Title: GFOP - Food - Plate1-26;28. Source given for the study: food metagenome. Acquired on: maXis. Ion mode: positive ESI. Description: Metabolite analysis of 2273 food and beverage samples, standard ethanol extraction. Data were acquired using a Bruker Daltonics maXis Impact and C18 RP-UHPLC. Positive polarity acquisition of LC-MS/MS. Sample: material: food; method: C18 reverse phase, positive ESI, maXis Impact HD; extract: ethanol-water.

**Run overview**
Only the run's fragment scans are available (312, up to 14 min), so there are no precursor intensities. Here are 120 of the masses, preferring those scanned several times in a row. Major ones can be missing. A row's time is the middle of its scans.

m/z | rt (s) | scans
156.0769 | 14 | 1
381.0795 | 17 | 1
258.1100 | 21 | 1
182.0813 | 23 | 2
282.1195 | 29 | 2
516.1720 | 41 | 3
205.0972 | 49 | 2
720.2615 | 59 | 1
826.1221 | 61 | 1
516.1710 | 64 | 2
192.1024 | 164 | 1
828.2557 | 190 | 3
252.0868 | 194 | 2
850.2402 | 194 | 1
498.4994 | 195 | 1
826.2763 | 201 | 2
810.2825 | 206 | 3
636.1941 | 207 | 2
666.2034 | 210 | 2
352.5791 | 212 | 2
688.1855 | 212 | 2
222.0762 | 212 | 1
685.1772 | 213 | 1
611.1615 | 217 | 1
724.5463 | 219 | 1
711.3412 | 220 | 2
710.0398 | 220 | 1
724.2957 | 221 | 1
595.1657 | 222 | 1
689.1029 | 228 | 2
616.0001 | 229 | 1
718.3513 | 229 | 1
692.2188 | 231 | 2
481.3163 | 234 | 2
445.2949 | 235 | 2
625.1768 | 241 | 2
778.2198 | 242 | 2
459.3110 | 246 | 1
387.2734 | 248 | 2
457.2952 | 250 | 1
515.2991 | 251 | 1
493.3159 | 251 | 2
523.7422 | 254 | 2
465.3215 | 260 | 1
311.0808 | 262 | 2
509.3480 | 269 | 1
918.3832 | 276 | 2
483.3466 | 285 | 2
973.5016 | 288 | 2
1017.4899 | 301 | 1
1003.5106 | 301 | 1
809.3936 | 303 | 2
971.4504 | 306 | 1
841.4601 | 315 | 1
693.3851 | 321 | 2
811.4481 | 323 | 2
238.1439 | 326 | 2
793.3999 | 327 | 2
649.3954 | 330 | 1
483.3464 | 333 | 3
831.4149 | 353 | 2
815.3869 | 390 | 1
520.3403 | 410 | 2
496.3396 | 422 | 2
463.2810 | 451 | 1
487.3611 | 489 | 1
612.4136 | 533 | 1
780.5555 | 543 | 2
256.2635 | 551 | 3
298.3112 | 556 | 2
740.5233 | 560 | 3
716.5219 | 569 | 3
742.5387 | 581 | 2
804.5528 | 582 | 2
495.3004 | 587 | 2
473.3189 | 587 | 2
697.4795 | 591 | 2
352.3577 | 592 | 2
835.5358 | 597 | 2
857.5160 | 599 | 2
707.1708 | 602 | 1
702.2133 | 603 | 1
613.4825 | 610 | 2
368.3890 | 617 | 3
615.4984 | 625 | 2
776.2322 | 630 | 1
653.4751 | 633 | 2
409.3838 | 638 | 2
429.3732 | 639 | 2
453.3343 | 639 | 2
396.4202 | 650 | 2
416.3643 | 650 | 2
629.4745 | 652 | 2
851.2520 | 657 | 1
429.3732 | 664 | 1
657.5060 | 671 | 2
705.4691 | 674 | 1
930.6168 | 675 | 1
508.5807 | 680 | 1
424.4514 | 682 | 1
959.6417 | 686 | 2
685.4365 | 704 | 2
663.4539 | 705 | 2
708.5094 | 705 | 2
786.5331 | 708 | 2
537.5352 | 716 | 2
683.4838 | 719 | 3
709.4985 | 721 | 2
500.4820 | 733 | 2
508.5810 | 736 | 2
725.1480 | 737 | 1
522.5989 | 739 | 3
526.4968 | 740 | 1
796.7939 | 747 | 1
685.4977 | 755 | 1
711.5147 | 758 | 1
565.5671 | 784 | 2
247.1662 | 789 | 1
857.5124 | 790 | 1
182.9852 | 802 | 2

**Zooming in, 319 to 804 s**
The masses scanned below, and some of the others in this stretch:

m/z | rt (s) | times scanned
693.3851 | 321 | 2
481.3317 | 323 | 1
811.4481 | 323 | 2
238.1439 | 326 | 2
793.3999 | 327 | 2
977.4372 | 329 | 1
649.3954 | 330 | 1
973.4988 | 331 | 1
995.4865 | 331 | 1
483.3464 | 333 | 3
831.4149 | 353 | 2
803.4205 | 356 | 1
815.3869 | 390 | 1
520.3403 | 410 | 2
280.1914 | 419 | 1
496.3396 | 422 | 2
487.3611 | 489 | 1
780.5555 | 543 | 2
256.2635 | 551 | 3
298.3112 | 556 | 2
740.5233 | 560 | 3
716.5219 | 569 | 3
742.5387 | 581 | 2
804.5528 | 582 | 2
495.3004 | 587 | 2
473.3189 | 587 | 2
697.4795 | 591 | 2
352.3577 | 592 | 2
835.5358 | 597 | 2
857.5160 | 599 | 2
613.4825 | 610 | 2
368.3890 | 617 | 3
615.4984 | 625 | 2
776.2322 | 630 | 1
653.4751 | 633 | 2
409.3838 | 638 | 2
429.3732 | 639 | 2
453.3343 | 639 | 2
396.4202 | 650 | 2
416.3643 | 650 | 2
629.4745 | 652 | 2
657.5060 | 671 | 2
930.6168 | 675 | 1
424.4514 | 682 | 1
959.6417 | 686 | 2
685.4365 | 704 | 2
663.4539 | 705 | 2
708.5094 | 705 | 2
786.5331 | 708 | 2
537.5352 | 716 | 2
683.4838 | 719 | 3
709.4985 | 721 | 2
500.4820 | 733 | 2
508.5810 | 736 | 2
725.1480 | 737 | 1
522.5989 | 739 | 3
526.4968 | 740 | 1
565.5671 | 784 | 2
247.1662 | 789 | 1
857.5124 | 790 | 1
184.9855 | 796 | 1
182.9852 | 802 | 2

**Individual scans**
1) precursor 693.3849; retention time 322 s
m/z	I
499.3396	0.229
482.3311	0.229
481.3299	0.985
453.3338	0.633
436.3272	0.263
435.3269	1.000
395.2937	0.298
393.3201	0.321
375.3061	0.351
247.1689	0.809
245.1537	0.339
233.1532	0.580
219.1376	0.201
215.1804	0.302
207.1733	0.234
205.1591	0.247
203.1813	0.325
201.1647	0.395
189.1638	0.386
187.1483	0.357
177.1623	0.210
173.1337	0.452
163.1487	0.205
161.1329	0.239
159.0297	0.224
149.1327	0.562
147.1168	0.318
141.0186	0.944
Ion C37H57O12+, likely [M+H]+ of C37H56O12; structure open. Confidence 0.94.
Peak formulas, by exact mass:
- 141.0186 C6H5O4+
- 147.1168 C11H15+
- 149.1327 C11H17+
- 159.0297 C6H7O5+
- 161.1329 C12H17+
- 163.1487 C12H19+
- 173.1337 C13H17+
- 187.1483 C14H19+
- 189.1638 C14H21+
- 201.1647 C15H21+
- 205.1591 C14H21O+
- 215.1804 C16H23+
- 219.1376 C14H19O2+
- 233.1532 C15H21O2+
- 245.1537 C16H21O2+
- 247.1689 C16H23O2+
- 375.3061 C28H39+
- 435.3269 C30H43O2+

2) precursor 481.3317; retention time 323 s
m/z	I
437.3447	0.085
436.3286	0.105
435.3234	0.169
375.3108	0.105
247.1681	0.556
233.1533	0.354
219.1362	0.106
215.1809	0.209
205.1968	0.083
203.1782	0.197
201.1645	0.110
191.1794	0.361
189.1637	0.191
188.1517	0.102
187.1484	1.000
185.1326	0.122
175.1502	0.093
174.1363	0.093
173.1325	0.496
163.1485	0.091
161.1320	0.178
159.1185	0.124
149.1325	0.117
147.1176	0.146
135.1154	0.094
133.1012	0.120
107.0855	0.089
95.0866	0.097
The ion is C31H45O4+. Confidence 0.98.
Peak formulas, by exact mass:
- 95.0866 C7H11+
- 107.0855 C8H11+
- 133.1012 C10H13+
- 147.1176 C11H15+
- 149.1325 C11H17+
- 161.1320 C12H17+
- 163.1485 C12H19+
- 173.1325 C13H17+
- 185.1326 C14H17+
- 187.1484 C14H19+
- 189.1637 C14H21+
- 191.1794 C14H23+
- 201.1645 C15H21+
- 215.1809 C16H23+
- 233.1533 C15H21O2+

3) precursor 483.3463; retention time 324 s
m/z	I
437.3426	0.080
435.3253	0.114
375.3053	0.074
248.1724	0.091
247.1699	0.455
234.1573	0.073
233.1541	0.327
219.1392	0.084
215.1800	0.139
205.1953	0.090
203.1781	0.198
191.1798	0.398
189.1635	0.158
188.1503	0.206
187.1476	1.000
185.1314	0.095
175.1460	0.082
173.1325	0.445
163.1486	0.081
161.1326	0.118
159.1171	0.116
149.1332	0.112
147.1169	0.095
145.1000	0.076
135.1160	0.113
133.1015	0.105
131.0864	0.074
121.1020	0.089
The ion is C31H47O4+. Confidence 1.00. Likely class: Prenol lipids.
Peak formulas, by exact mass:
- 121.1020 C9H13+
- 131.0864 C10H11+
- 133.1015 C10H13+
- 147.1169 C11H15+
- 149.1332 C11H17+
- 159.1171 C12H15+
- 161.1326 C12H17+
- 163.1486 C12H19+
- 173.1325 C13H17+
- 189.1635 C14H21+
- 191.1798 C14H23+
- 205.1953 C15H25+
- 215.1800 C16H23+
- 219.1392 C14H19O2+
- 233.1541 C15H21O2+
- 247.1699 C16H23O2+
- 375.3053 C28H39+
- 435.3253 C30H43O2+
- 437.3426 C30H45O2+

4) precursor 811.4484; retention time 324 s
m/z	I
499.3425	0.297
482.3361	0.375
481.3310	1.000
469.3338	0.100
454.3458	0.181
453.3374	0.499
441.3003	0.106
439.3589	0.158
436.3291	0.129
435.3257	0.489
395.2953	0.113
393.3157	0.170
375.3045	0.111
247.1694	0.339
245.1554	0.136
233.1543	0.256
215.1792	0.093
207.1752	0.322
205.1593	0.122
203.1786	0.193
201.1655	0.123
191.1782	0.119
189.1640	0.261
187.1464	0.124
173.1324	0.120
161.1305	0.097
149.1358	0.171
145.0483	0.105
[M+H]+ of C42H66O15; a weak lead is Esculentoside C, COC(=O)C1(C)CCC2(C(=O)O)CCC3(C)C(=CCC4C5(C)CCC(OC6OCC(OC7OC(CO)C(O)C(O)C7O)C(O)C6O)C(C)(CO)C5CCC43C)C2C1 or something close to it. Confidence 0.52. Likely class: Prenol lipids.
Ranked candidates for C42H66O15 [M+H]+:
- Esculentoside C, COC(=O)C1(C)CCC2(C(=O)O)CCC3(C)C(=CCC4C5(C)CCC(OC6OCC(OC7OC(CO)C(O)C(O)C7O)C(O)C6O)C(C)(CO)C5CCC43C)C2C1, p=13%
- COC(=O)C1(C)CCC2(C(=O)OC3OC(CO)C(O)C(O)C3O)CCC3(C)C(=CCC4C5(C)CCC(OC6OCC(O)C(O)C6O)C(C)(CO)C5CCC43C)C2C1, p=13%
- COC(=O)C1(C)CCC2(C(=O)O)CCC3(C)C(=CCC4C5(C)CCC(OC6OCC(O)C(O)C6OC6OC(CO)C(O)C(O)C6O)C(C)(CO)C5CCC43C)C2C1, p=7%
- other, p=67%
Peak formulas, by exact mass:
- 173.1324 C13H17+
- 189.1640 C14H21+
- 205.1593 C14H21O+
- 207.1752 C14H23O+
- 215.1792 C16H23+
- 233.1543 C15H21O2+
- 247.1694 C16H23O2+
- 375.3045 C28H39+
- 393.3157 C28H41O+
- 395.2953 C27H39O2+
- 435.3257 C30H43O2+
- 439.3589 C30H47O2+
- 441.3003 C28H41O4+
- 453.3374 C30H45O3+
- 454.3458 C30H46O3+•
- 469.3338 C30H45O4+
- 481.3310 C31H45O4+
- 499.3425 C31H47O5+

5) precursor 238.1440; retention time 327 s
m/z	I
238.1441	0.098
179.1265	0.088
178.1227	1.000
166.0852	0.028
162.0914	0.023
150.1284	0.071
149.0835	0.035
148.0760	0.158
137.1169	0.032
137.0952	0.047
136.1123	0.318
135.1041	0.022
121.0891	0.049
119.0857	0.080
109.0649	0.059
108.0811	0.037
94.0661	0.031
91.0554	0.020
Ion C13H20NO3+, likely [M+H]+ of C13H19NO3; structure open. Confidence 0.88.
Peak formulas, by exact mass:
- 109.0649 C7H9O+
- 119.0857 C9H11+
- 136.1123 C9H14N+
- 148.0760 C9H10NO+
- 150.1284 C10H16N+
- 178.1227 C11H16NO+
- 238.1441 precursor

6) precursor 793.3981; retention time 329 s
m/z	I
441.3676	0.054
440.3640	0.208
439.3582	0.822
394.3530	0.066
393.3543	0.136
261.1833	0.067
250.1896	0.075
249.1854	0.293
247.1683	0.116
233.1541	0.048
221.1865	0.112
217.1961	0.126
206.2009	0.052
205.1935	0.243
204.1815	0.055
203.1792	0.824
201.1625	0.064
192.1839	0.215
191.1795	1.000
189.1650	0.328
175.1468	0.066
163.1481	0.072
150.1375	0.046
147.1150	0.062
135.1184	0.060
Ion formula probably C41H61O15+. Confidence 0.57.
Ranked candidates for C41H60O15 [M+H]+:
- Betavulgaroside II, CC1(C)CCC2(C(=O)O)CCC3(C)C(=CCC4C5(C)CCC(OC6OC(C(=O)O)C7OC(O)(C(=O)O)C(OCC(=O)O)OC7C6O)C(C)(C)C5CCC43C)C2C1, p=41%
- other, p=59%
Peak formulas, by exact mass:
- 163.1481 C12H19+
- 189.1650 C14H21+
- 191.1795 C14H23+
- 203.1792 C15H23+
- 217.1961 C16H25+
- 233.1541 C15H21O2+
- 249.1854 C16H25O2+
- 439.3582 C30H47O2+

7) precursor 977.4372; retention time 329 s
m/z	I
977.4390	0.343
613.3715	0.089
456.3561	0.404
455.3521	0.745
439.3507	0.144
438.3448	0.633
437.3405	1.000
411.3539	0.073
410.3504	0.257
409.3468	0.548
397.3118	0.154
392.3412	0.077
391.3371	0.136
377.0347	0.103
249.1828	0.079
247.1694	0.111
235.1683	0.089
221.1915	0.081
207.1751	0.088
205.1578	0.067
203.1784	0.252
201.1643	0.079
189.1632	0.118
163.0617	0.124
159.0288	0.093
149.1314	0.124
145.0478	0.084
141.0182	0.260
Ion C47H70NaO20+, likely [M+Na]+ of C47H70O20; structure open. Confidence 0.76.
Ranked candidates for C47H70O20 [M+Na]+:
- CC1(C)CCC2(C(=O)OC3OC(CO)C(O)C(O)C3O)CCC3(C)C(=CCC4C5(C)CCC(OC6OC(C(=O)O)C7OC(O)(C(=O)O)C(OCC(=O)O)OC7C6O)C(C)(C)C5CCC43C)C2C1, p=23%
- CC1(C)CCC2(C(=O)OC3OC(CO)C(O)C(O)C3O)CCC3(C)C(=CCC4C5(C)CCC(OC6OC(C(=O)O)C(O)C7OC(O)(C(=O)O)C(OCC(=O)O)OC67)C(C)(C)C5CCC43C)C2C1, p=6%
- other, p=71%
Peak formulas, by exact mass:
- 141.0182 C6H5O4+
- 145.0478 C4H10NaO4+
- 159.0288 C6H7O5+
- 201.1643 C15H21+
- 207.1751 C14H23O+
- 221.1915 C15H25O+
- 235.1683 C13H24NaO2+
- 247.1694 C16H23O2+
- 249.1828 C14H26NaO2+
- 391.3371 C29H43+
- 397.3118 C27H41O2+
- 409.3468 C29H45O+
- 437.3405 C28H46NaO2+
- 613.3715 C34H54NaO8+
- 977.4390 precursor

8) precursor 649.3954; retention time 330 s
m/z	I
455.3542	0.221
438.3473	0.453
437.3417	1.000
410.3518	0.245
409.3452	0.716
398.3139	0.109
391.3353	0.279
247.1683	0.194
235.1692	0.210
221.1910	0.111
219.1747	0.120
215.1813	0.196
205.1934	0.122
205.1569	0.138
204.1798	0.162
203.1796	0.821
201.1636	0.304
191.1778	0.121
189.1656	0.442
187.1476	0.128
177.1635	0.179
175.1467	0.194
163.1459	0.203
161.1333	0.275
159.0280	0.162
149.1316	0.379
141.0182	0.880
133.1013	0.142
Fragments with one fitting formula: 161.1333 C12H17+, 133.1013 C10H13+. No formula scored well. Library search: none.

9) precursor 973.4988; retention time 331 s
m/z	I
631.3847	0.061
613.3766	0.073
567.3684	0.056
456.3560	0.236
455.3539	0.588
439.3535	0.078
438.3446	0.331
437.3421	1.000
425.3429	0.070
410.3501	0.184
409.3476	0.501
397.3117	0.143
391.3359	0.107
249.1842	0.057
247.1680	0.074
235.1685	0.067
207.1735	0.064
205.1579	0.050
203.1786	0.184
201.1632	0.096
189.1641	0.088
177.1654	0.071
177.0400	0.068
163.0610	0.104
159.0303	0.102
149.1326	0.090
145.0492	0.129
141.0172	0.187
[M+H]+ of C48H76O20; a weak lead is CC1(C)CCC2(C(=O)OC3OC(CO)C(O)C(O)C3O)CCC3(C)C(=CCC4C5(C)CCC(OC6OC(C(=O)O)C(O)C(O)C6OC6OC(CO)C(O)C(O)C6O)C(C)(CO)C5CCC43C)C2C1 or something close to it. Confidence 0.52. Likely class: Prenol lipids.
Ranked candidates for C48H76O20 [M+H]+:
- CC1(C)CCC2(C(=O)OC3OC(CO)C(O)C(O)C3O)CCC3(C)C(=CCC4C5(C)CCC(OC6OC(C(=O)O)C(O)C(O)C6OC6OC(CO)C(O)C(O)C6O)C(C)(CO)C5CCC43C)C2C1, p=18%
- CC1(C)CCC2(C(=O)OC3OC(CO)C(O)C(O)C3O)CCC3(C)C(=CCC4C5(C)CC(O)C(OC6OC(CO)C(O)C(OC7OC(C(=O)O)C(O)C(O)C7O)C6O)C(C)(C)C5CCC43C)C2C1, p=4%
- other, p=78%
Peak formulas, by exact mass:
- 145.0492 C6H9O4+
- 149.1326 C11H17+
- 163.0610 C6H11O5+
- 177.0400 C6H9O6+
- 189.1641 C14H21+
- 391.3359 C29H43+
- 397.3117 C27H41O2+
- 409.3476 C29H45O+
- 425.3429 C29H45O2+
- 437.3421 C30H45O2+
- 455.3539 C30H47O3+
- 567.3684 C35H51O6+
- 613.3766 C36H53O8+
- 631.3847 C36H55O9+

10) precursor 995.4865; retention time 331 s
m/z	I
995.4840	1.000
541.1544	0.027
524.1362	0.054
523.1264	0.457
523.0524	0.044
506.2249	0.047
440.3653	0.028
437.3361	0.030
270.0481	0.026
The ion is C48H76NaO20+. Another ion of the same compound would help confirm this.

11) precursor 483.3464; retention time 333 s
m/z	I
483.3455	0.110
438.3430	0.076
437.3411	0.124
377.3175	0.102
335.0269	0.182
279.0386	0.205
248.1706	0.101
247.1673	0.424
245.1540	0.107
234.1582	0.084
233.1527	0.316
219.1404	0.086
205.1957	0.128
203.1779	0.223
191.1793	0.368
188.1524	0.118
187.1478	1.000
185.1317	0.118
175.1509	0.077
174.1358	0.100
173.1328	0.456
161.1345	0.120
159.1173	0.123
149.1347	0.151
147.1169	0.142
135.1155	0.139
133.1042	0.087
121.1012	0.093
Neutral losses: CH2O2 to 437.3411. Fragments with one fitting formula: 173.1328 C13H17+, 159.1173 C12H15+, 147.1169 C11H15+, 121.1012 C9H13+. No formula scored well. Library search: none.

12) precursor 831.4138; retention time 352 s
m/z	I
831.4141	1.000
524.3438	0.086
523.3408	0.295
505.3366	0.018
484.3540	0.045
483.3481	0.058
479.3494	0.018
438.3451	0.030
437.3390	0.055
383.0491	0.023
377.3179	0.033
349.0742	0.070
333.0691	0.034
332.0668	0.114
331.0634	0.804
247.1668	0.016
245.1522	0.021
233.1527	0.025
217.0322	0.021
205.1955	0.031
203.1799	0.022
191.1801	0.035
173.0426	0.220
Ion C42H64NaO15+, likely [M+Na]+ of C42H64O15; structure open. Confidence 0.96.
Peak formulas, by exact mass:
- 173.0426 C5H10NaO5+
- 191.1801 C14H23+
- 331.0634 C11H16NaO10+
- 349.0742 C11H18NaO11+
- 437.3390 C28H46NaO2+
- 483.3481 C31H47O4+
- 523.3408 C31H48NaO5+
- 831.4141 precursor

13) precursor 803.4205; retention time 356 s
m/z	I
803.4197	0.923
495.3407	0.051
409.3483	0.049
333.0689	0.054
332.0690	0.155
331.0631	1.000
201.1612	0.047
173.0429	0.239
Ion C41H64NaO14+, likely [M+Na]+ of C41H64O14; structure open. Confidence 0.95.
Ranked candidates for C41H64O14 [M+Na]+:
- CC1(C)CCC2(C(=O)O)CCC3(C)C(=CCC4C5(C)CCC(OC6OC(C(=O)O)C(O)C(O)C6OC6OCC(O)C(O)C6O)C(C)(CO)C5CCC43C)C2C1, p=5%
- CC1(C)CCC2(C(=O)O)CCC3(C)C(=CCC4C5(C)CCC(OC6OC(C(=O)O)C(O)C(OC7OCC(O)C(O)C7O)C6O)C(C)(CO)C5CCC43C)C2C1, p=5%
- CC1(C)CCC2(C(=O)O)C(O)CC3(C)C(=CCC4C5(C)CCC(OC6OC(C(=O)O)C(OC7OCC(O)C(O)C7O)C(O)C6O)C(C)(C)C5CCC43C)C2C1, p=3%
- other, p=87%
Peak formulas, by exact mass:
- 173.0429 C5H10NaO5+
- 331.0631 C11H16NaO10+
- 409.3483 C29H45O+
- 803.4197 precursor

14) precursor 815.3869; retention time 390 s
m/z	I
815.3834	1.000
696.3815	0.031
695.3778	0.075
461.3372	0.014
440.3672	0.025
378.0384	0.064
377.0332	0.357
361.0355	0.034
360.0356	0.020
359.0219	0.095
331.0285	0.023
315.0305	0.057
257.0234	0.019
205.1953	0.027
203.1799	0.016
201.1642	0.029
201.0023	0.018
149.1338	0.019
[M+Na]+ of C41H60O15; a weak lead is Betavulgaroside II, CC1(C)CCC2(C(=O)O)CCC3(C)C(=CCC4C5(C)CCC(OC6OC(C(=O)O)C7OC(O)(C(=O)O)C(OCC(=O)O)OC7C6O)C(C)(C)C5CCC43C)C2C1 or something close to it. Confidence 0.55.
Peak formulas, by exact mass:
- 149.1338 C11H17+
- 201.1642 C15H21+
- 203.1799 C15H23+
- 205.1953 C15H25+
- 331.0285 C10H12NaO11+
- 359.0219 C11H12NaO12+
- 377.0332 C11H14NaO13+
- 695.3778 C38H56NaO10+
- 815.3834 precursor

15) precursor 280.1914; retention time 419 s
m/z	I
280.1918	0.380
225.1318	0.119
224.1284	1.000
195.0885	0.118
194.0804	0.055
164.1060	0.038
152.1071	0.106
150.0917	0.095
Ion C16H26NO3+, likely [M+H]+ of C16H25NO3; structure open. Confidence 0.97.
Peak formulas, by exact mass:
- 150.0917 C9H12NO+
- 152.1071 C9H14NO+
- 195.0885 C10H13NO3+•
- 224.1284 C12H18NO3+
- 280.1918 precursor

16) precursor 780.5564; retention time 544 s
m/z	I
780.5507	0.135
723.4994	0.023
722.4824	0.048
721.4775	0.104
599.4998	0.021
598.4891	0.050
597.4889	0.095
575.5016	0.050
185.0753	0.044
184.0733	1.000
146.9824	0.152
Ion formula probably C42H80NNaO8P+. Confidence 0.62. Likely class: Glycerophospholipids.
Peak formulas, by exact mass:
- 146.9824 C2H5NaO4P+
- 575.5016 C35H68NaO4+
- 721.4775 C39H71NaO8P+
- 780.5507 precursor

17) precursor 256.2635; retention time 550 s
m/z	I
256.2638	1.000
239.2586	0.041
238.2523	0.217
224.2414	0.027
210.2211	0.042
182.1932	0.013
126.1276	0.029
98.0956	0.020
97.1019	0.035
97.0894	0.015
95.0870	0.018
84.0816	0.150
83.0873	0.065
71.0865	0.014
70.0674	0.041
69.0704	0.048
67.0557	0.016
Ion C16H34NO+, likely [M+H]+ of C16H33NO; structure open.

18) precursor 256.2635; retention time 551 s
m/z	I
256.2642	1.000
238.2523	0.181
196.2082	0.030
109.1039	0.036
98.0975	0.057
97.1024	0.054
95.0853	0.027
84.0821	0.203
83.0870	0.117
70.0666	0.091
The ion is C16H34NO+. This scan alone may not settle the call.

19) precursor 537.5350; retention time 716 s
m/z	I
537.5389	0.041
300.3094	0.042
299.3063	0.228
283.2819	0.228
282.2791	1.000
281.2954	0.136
[M+H]+ of C34H68N2O2; a weak lead is N-[2-(hexadecanoylamino)ethyl]hexadecanamide, CCCCCCCCCCCCCCCC(=O)NCCNC(=O)CCCCCCCCCCCCCCC or something close to it. Confidence 0.68. Likely class: Fatty Acyls.
Peak formulas, by exact mass:
- 281.2954 C18H37N2+
- 282.2791 C18H36NO+
- 299.3063 C18H39N2O+
- 537.5389 precursor

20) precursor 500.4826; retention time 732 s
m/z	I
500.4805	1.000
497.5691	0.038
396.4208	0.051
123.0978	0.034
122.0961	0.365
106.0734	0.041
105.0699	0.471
Candidate ion formulas, none certain: C34H62NO+ 0.88. Top candidate: [M+H]+ of C34H61NO. If C34H62NO+: fragment formulas: 396.4208 C26H54NO+, 122.0961 C8H12N+, 105.0699 C8H9+. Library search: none.

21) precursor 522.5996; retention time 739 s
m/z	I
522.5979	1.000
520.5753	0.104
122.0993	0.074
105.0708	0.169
Ion formula probably C36H76N+. This scan alone may not settle the call.

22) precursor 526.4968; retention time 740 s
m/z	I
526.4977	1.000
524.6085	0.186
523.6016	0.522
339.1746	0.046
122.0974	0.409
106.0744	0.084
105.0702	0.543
Ion C36H64NO+, likely [M+H]+ of C36H63NO; structure open. Confidence 0.84.
Peak formulas, by exact mass:
- 105.0702 C8H9+
- 122.0974 C8H12N+
- 526.4977 precursor

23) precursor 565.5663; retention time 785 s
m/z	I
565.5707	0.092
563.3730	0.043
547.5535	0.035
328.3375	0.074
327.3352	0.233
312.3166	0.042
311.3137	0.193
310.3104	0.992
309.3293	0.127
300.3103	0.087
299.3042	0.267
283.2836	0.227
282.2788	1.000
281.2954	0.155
Ion formula probably C36H73N2O2+. This spectrum alone may not be enough to confirm it. Confidence 0.83.
Ranked candidates for C36H72N2O2 [M+H]+:
- N-[2-(hexadecanoylamino)ethyl]octadecanamide, CCCCCCCCCCCCCCCCCC(=O)NCCNC(=O)CCCCCCCCCCCCCCC, p=11%
- CCCCCCCCCCCCCCCC(=O)NCCN(CC)C(=O)CCCCCCCCCCCCCCC (in silico), p=5%
- other, p=84%
Peak formulas, by exact mass:
- 281.2954 C18H37N2+
- 282.2788 C18H36NO+
- 310.3104 C20H40NO+
- 565.5707 precursor

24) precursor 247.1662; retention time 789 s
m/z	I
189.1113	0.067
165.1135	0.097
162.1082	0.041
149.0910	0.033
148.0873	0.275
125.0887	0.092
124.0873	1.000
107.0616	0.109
Ion formula probably C12H19N6+. Confidence 0.74.
Peak formulas, by exact mass:
- 107.0616 C6H7N2+
- 124.0873 C6H10N3+
- 148.0873 C8H10N3+
- 165.1135 C8H13N4+

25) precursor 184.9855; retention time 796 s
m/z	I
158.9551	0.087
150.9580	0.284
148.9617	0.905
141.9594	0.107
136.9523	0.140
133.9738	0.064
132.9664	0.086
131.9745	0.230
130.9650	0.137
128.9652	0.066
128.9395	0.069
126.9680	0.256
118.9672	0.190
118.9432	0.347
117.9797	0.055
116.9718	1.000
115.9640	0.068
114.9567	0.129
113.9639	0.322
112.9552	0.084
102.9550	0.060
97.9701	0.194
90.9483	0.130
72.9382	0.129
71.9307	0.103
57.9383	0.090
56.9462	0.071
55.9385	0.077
Reads as inorganic or metal-containing ion. Confidence 0.80.

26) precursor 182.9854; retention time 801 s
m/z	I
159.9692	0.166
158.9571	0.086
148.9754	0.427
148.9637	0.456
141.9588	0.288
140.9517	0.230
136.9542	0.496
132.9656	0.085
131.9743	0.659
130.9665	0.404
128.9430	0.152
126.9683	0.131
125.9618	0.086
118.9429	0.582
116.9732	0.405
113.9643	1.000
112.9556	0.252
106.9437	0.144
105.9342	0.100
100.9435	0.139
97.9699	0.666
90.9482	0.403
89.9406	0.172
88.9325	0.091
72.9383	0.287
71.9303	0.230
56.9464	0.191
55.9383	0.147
Reads as inorganic or metal-containing ion. Confidence 0.80.

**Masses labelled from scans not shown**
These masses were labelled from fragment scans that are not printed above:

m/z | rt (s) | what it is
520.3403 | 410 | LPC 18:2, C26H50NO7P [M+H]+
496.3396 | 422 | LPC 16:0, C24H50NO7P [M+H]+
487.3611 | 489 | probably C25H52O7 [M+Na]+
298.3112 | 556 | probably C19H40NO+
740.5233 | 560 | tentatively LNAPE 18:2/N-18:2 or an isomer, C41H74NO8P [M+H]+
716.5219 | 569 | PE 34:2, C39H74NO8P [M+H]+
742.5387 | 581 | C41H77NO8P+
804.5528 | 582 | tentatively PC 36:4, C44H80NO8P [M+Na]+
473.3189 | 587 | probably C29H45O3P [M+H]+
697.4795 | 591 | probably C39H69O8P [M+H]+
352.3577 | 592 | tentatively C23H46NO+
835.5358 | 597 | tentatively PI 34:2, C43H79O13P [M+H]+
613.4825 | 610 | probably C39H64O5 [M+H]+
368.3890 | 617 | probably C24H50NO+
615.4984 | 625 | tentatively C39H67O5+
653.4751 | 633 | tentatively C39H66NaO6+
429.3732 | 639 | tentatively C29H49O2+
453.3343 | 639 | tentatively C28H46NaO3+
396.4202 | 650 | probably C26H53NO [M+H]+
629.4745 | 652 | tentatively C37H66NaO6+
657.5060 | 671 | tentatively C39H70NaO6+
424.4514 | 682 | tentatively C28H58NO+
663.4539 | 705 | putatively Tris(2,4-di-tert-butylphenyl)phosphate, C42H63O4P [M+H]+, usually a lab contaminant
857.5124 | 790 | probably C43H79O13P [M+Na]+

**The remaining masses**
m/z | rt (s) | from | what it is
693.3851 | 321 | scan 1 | probably C37H56O12 [M+H]+
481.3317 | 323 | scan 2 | C31H45O4+
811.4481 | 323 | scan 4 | tentatively Esculentoside C or an isomer, C42H66O15 [M+H]+
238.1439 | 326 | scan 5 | probably C13H19NO3 [M+H]+
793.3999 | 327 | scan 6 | tentatively C41H61O15+
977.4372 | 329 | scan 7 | probably C47H70O20 [M+Na]+
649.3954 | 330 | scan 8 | not assigned
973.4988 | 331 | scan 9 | tentatively CC1(C)CCC2(C(=O)OC3OC(CO)C(O)C(O)C3O)CCC3(C)C(=CCC4C5(C)CCC(OC6OC(C(=O)O)C(O)C(O)C6OC6OC(CO)C(O)C(O)C6O)C(C)(CO)C5CCC43C)C2C1 or an isomer, C48H76O20 [M+H]+
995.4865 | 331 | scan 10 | probably C48H76NaO20+
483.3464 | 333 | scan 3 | C31H47O4+
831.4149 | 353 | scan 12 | probably C42H64O15 [M+Na]+
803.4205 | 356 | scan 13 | probably C41H64O14 [M+Na]+
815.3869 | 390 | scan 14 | tentatively Betavulgaroside II or an isomer, C41H60O15 [M+Na]+
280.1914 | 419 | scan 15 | probably C16H25NO3 [M+H]+
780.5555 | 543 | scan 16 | tentatively C42H80NNaO8P+
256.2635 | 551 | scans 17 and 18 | probably C16H33NO [M+H]+
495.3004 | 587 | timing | probably [M+Na]+ of the molecule that gives 473.3189 (C29H45O3P)
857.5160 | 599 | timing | probably [M+Na]+ of the molecule that gives 835.5358 (tentatively PI 34:2)
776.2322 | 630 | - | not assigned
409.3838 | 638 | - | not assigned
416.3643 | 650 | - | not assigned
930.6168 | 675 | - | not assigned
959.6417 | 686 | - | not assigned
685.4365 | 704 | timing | probably [M+Na]+ of the molecule that gives 663.4539 (putatively Tris(2,4-di-tert-butylphenyl)phosphate), usually a lab contaminant
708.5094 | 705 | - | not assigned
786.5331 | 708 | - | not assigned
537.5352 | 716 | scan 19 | tentatively N-[2-(hexadecanoylamino)ethyl]hexadecanamide or an isomer, C34H68N2O2 [M+H]+, usually a lab contaminant
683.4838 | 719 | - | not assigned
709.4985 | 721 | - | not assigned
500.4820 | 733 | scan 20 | not assigned
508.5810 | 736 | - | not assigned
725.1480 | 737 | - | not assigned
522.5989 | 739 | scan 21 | tentatively C36H76N+
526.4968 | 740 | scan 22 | probably C36H63NO [M+H]+
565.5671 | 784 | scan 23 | tentatively C36H73N2O2+
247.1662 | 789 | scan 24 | tentatively C12H19N6+
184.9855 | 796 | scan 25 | probably an inorganic or metal-containing ion
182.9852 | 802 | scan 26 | probably an inorganic or metal-containing ion

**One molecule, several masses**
- At 587 s, 2 masses probably come from one molecule, C29H45O3P: 473.3189 [M+H]+ and 495.3004 [M+Na]+.
- At 597 s, 2 masses probably come from one molecule, tentatively PI 34:2 (C43H79O13P): 835.5358 [M+H]+ and 857.5160 [M+Na]+.
- At 705 s, 2 masses probably come from one molecule, putatively Tris(2,4-di-tert-butylphenyl)phosphate (C42H63O4P), usually a lab contaminant: 663.4539 [M+H]+ and 685.4365 [M+Na]+.